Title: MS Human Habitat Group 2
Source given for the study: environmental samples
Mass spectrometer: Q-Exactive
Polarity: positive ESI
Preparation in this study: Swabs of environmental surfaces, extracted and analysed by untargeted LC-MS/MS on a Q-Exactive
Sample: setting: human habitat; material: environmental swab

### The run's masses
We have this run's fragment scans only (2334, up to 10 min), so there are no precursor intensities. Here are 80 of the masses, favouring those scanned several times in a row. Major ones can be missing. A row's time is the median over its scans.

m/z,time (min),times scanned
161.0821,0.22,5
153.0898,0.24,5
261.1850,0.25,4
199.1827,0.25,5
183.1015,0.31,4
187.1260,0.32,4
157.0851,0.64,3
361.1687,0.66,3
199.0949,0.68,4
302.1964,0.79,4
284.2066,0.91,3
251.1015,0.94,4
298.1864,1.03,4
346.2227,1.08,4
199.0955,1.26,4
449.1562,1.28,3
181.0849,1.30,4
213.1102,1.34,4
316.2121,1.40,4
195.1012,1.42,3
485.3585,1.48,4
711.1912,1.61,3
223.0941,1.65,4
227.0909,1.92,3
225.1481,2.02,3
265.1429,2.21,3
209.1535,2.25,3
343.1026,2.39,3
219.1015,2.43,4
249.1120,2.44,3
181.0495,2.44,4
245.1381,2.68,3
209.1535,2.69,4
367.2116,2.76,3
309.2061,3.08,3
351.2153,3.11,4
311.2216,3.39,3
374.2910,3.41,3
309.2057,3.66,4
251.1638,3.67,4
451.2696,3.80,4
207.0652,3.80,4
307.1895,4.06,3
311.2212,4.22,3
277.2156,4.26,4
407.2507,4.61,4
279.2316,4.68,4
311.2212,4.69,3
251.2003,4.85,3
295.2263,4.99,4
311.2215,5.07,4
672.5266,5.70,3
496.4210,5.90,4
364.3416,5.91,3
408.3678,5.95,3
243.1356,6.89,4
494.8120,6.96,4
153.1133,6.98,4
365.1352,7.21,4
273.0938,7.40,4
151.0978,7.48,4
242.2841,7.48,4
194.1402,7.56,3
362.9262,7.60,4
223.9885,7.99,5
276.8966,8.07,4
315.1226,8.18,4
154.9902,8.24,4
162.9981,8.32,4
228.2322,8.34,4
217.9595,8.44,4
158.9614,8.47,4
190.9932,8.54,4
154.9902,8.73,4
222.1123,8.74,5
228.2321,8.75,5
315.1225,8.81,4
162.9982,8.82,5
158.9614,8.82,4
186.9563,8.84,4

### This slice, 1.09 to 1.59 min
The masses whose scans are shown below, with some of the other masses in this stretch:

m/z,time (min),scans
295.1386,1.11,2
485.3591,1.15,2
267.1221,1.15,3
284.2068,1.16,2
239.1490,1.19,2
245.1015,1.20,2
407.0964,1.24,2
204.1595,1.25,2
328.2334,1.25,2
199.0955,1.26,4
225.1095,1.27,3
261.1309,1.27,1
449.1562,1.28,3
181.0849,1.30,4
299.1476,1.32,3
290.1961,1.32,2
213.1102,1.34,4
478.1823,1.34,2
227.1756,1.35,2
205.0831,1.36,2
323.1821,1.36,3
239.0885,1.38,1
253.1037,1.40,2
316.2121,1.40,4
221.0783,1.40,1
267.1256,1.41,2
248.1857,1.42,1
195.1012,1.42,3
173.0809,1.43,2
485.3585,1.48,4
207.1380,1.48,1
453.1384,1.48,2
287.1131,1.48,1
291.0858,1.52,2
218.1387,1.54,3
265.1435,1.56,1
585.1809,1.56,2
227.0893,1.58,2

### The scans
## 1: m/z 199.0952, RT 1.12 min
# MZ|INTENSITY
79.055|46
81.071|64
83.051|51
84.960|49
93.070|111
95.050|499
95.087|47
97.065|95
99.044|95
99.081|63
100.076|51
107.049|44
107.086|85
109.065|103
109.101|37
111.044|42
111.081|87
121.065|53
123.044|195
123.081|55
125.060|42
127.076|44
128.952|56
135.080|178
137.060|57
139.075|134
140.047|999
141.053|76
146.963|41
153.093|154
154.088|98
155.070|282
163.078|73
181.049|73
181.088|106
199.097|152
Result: Neutral losses: C2H4O2 to 139.075. Small ions: 123.044 C7H7O2+, 121.065 C8H9O+, 111.081 C7H11O+, 109.065 C7H9O+, 107.086 C8H11+, 99.081 C6H11O+, 99.044 C5H7O2+, 97.065 C6H9O+, 95.050 C6H7O+, 93.070 C7H9+. No confident formula. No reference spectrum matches.

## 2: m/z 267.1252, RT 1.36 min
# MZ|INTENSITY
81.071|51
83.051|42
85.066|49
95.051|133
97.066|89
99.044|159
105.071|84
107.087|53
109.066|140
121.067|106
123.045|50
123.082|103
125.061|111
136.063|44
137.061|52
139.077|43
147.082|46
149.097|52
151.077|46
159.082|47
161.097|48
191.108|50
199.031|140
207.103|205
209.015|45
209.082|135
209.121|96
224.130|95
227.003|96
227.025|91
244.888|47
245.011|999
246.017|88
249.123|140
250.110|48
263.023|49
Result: Neutral losses: C6H10O4 to 121.067. Small ions: 137.061 C8H9O2+. No confident formula. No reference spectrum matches.

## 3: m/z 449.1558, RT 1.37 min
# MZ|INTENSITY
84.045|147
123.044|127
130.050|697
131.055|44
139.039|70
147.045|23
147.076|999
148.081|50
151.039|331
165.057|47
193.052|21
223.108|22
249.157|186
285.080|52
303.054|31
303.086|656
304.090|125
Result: C21H25N2O9+; most likely C21H24N2O9 as [M+H]+. No structure assigned.
Ranked candidates for C21H24N2O9 [M+H]+: NC(=O)CCC(NCc1c(O)cc(O)c2c1OC(c1ccc(O)c(O)c1)C(O)C2)C(=O)O (in silico) (0.15); none of these (0.85)
Annotated peaks: 303.086 C16H15O6+ loss of C5H10N2O3; 151.039 C8H7O3+; 147.076 C5H11N2O3+; 139.039 C7H7O3+; 130.050 C5H8NO3+; 123.044 C7H7O2+; 84.045 C4H6NO+

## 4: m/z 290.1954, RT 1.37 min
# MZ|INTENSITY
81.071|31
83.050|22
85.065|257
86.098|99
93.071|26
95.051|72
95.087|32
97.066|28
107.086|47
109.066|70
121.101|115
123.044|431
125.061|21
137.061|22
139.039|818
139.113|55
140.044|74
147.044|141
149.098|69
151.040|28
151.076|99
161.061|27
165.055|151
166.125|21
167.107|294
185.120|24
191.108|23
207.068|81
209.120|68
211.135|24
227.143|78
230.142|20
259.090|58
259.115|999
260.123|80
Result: Tentative composition C14H28NO5+. This ion alone may not settle the call.
Annotated peaks: 151.076 C9H11O2+; 147.044 C9H7O2+; 139.039 C7H7O3+; 123.044 C7H7O2+; 107.086 C8H11+; 85.065 C5H9O+

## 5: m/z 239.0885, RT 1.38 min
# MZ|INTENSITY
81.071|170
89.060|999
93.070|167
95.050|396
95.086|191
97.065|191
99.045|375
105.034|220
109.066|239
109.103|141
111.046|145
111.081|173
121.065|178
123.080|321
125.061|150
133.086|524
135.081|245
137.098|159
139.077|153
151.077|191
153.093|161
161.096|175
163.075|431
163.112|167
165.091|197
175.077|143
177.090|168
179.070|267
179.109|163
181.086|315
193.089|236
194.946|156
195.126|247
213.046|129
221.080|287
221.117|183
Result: Small ions: 133.086 C6H13O3+, 111.081 C7H11O+, 99.045 C5H7O2+, 97.065 C6H9O+, 95.086 C7H11+, 95.050 C6H7O+, 93.070 C7H9+, 89.060 C4H9O2+. Possible markers: 133.086 (polyethylene glycol unit), 89.060 (polyethylene glycol unit). Formula candidates: C10H16NaO5+ 0.16. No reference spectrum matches.

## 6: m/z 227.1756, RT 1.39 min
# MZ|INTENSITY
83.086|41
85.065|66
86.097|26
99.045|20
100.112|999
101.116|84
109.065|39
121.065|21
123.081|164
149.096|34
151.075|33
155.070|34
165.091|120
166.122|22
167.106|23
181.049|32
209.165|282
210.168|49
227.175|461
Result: C12H23N2O2+; most likely C12H22N2O2 as [M+H]+. No structure assigned.
Ranked candidates for C12H22N2O2 [M+H]+: 1,8-diazacyclotetradecane-2,7-dione, O=C1CCCCC(=O)NCCCCCCN1 (0.36); none of these (0.64)
Annotated peaks: 227.175 C12H23N2O2+ (precursor); 209.165 C12H21N2O+ loss of H2O; 100.112 C6H14N+ loss of C6H9NO2; 85.065 C5H9O+ loss of C7H14N2O; 83.086 C6H11+ loss of C6H12N2O2

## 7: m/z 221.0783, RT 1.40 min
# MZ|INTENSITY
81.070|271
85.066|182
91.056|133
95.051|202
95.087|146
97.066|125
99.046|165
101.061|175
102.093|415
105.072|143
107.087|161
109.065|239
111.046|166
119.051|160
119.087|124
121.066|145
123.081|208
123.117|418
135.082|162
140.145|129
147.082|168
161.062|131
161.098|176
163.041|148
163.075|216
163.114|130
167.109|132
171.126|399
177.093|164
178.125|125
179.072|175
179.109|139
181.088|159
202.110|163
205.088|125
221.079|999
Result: Tentative composition C10H14NaO4+. This scan alone may not settle the call. Some main peaks are unassigned, so the spectrum may be mixed.

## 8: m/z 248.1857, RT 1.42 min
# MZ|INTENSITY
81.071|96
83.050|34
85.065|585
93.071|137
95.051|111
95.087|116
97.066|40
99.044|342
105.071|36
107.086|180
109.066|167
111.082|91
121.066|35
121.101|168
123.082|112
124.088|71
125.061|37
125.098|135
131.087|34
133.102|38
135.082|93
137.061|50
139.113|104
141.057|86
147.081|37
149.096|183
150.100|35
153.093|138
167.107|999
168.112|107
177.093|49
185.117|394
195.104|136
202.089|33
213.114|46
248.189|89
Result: C12H26NO4+; most likely C12H22O4 as [M+NH4]+. No structure assigned.
Annotated peaks: 185.117 C10H17O3+; 167.107 C10H15O2+; 149.096 C10H13O+; 107.086 C8H11+; 99.044 C5H7O2+; 97.066 C6H9O+; 85.065 C5H9O+ loss of C7H17NO3

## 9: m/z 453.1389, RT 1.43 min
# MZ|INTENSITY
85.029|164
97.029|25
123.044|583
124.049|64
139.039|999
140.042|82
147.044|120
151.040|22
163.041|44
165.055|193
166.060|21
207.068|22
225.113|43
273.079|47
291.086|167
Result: [M+H]+ of C21H24O11; a weak lead is Catechin 7-O-glucopyranoside, OCC1OC(Oc2cc(O)c3c(c2)OC(c2ccc(O)c(O)c2)C(O)C3)C(O)C(O)C1O or something close to it.
Annotated peaks: 291.086 C15H15O6+ loss of C6H10O5; 225.113 C12H17O4+; 165.055 C9H9O3+; 147.044 C9H7O2+; 139.039 C7H7O3+; 123.044 C7H7O2+; 85.029 C4H5O2+

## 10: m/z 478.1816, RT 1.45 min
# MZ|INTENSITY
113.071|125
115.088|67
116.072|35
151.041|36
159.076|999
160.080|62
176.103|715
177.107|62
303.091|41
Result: Small ions: 159.076 C6H11N2O3+, 113.071 C5H9N2O+. No confident formula. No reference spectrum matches.

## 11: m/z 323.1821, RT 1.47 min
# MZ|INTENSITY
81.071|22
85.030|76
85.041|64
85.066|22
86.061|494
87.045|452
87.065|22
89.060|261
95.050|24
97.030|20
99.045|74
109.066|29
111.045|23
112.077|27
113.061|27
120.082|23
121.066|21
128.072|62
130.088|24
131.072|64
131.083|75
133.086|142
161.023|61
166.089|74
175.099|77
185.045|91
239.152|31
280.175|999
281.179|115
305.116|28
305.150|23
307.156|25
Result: Small ions: 89.060 C4H9O2+, 87.045 C4H7O2+, 86.061 C4H8NO+. Possible markers: 89.060 (polyethylene glycol unit). No confident formula. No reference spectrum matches.

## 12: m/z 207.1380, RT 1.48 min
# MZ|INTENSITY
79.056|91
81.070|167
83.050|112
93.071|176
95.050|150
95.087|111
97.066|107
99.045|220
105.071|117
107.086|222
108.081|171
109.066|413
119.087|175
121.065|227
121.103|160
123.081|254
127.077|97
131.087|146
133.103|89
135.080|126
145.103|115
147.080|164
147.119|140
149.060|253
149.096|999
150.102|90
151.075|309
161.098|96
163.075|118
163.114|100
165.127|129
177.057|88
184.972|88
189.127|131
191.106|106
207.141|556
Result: Neutral losses: H2O to 189.127, C2H2O to 165.127, C4H8 to 151.075. Small ions: 121.065 C8H9O+, 107.086 C8H11+, 99.045 C5H7O2+, 95.050 C6H7O+, 83.050 C5H7O+, 81.070 C6H9+. No confident formula. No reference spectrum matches.

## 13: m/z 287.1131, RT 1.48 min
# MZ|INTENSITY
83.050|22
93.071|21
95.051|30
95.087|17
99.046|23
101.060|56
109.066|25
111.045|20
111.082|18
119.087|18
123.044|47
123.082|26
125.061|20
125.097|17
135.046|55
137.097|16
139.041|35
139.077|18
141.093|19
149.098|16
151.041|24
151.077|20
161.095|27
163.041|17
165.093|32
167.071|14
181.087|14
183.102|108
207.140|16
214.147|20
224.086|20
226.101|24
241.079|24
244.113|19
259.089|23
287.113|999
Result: Tentative composition C13H19O7+.

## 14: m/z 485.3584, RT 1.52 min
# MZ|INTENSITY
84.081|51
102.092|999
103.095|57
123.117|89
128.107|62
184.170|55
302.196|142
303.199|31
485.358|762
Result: Likely CC1(C)CC(OC(=O)CCC(=O)OC2CC(C)(C)N(CCO)C(C)(C)C2)CC(C)(C)N1CCO (C26H48N2O6, [M+H]+). Class: Piperidines.
Ranked candidates for C26H48N2O6 [M+H]+: CC1(C)CC(OC(=O)CCC(=O)OC2CC(C)(C)N(CCO)C(C)(C)C2)CC(C)(C)N1CCO (0.72); CCON1C(C)(C)CC(OC(=O)CCC(=O)OC2CC(C)(C)N(OCC)C(C)(C)C2)CC1(C)C (0.04); none of these (0.24)
Annotated peaks: 485.358 C26H49N2O6+ (precursor); 302.196 C15H28NO5+ (piece *OC(=O)CCC(=O)OC1CC(C)(C)N(CCO)C(C)(C)C1); 184.170 C11H22NO+ (piece *C1CC(C)(C)N(CCO)C(C)(C)C1); 128.107 C7H14NO+; 123.117 C9H15+; 102.092 C5H12NO+; 84.081 C5H10N+ tetrahydropyridinium (piperidine type)

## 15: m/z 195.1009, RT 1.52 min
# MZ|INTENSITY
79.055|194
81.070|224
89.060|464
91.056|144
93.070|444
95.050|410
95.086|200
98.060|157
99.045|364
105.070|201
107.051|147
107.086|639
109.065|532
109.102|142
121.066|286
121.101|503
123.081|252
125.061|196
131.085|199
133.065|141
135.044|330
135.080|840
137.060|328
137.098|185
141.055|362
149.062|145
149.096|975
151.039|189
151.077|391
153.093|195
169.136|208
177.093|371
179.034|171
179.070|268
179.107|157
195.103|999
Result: C11H15O3+; most likely C11H14O3 as [M+H]+. No structure assigned. This scan alone may not settle the call.
Annotated peaks: 195.103 C11H15O3+ (precursor); 179.070 C10H11O3+ loss of CH4; 151.039 C8H7O3+ loss of C3H8; 149.096 C10H13O+ loss of CH2O2; 141.055 C7H9O3+ loss of C4H6; 137.060 C8H9O2+ loss of C3H6O; 135.044 C8H7O2+ loss of C3H8O; 133.065 C9H9O+ loss of C2H6O2; 131.085 C10H11+ loss of CH2O2 + H2O; 109.102 C8H13+ loss of C3H2O3; 109.065 C7H9O+ loss of C4H6O2; 107.086 C8H11+ loss of C3H4O3; 105.070 C8H9+ loss of C3H6O3; 99.045 C5H7O2+ loss of C6H8O; 95.086 C7H11+ loss of C4H4O3; 95.050 C6H7O+ loss of C5H8O2; 93.070 C7H9+ loss of C4H6O3; 81.070 C6H9+ loss of C5H6O3; 79.055 C6H7+ loss of C5H8O3

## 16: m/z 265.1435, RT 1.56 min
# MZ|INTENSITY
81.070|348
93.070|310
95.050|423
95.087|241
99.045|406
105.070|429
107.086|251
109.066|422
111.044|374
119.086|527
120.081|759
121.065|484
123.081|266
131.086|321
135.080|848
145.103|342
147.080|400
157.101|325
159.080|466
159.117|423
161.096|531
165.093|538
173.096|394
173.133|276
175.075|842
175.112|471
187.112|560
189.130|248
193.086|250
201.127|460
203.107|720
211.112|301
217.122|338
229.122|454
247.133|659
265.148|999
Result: Neutral losses: H2O to 247.133, 2 H2O to 229.122, CH2O2 + H2O to 201.127, C6H10O4 to 119.086. Small ions: 173.133 C13H17+, 159.117 C12H15+, 157.101 C12H13+, 131.086 C10H11+, 121.065 C8H9O+, 120.081 C8H10N+, 119.086 C9H11+, 111.044 C6H7O2+, 107.086 C8H11+, 105.070 C8H9+, 99.045 C5H7O2+, 95.050 C6H7O+, 93.070 C7H9+, 81.070 C6H9+. Possible markers: 120.081 (phenylalanine immonium). No confident formula. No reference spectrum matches.

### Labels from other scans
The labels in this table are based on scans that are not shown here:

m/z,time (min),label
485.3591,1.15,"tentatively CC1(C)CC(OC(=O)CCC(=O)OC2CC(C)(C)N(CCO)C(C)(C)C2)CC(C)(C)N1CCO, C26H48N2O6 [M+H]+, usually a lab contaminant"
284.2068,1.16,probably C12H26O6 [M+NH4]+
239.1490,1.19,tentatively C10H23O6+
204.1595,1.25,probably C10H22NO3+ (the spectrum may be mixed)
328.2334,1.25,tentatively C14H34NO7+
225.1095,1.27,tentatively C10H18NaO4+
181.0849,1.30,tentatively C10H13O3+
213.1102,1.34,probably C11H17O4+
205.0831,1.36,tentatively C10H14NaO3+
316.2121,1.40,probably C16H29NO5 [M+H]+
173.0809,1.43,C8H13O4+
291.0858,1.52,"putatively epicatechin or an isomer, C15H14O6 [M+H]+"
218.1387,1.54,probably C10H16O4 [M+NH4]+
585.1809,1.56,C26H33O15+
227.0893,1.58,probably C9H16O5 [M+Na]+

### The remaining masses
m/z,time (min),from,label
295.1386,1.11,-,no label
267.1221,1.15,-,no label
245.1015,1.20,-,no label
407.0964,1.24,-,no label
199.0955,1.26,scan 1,no label
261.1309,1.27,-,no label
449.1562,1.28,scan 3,probably C21H24N2O9 [M+H]+
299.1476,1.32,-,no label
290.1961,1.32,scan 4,tentatively C14H28NO5+
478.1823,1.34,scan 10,no label
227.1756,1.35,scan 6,probably C12H22N2O2 [M+H]+
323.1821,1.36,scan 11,no label
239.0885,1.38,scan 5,no label
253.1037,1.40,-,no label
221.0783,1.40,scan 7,tentatively C10H14NaO4+ (the spectrum may be mixed)
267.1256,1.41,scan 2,no label
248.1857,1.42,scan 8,probably C12H22O4 [M+NH4]+
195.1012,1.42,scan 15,probably C11H14O3 [M+H]+
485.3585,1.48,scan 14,"likely CC1(C)CC(OC(=O)CCC(=O)OC2CC(C)(C)N(CCO)C(C)(C)C2)CC(C)(C)N1CCO, C26H48N2O6 [M+H]+, usually a lab contaminant"
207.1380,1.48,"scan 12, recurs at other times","no label (perhaps background, or a peak's tail)"
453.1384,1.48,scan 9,"tentatively Catechin 7-O-glucopyranoside or an isomer, C21H24O11 [M+H]+"
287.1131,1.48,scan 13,tentatively C13H19O7+
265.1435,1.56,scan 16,no label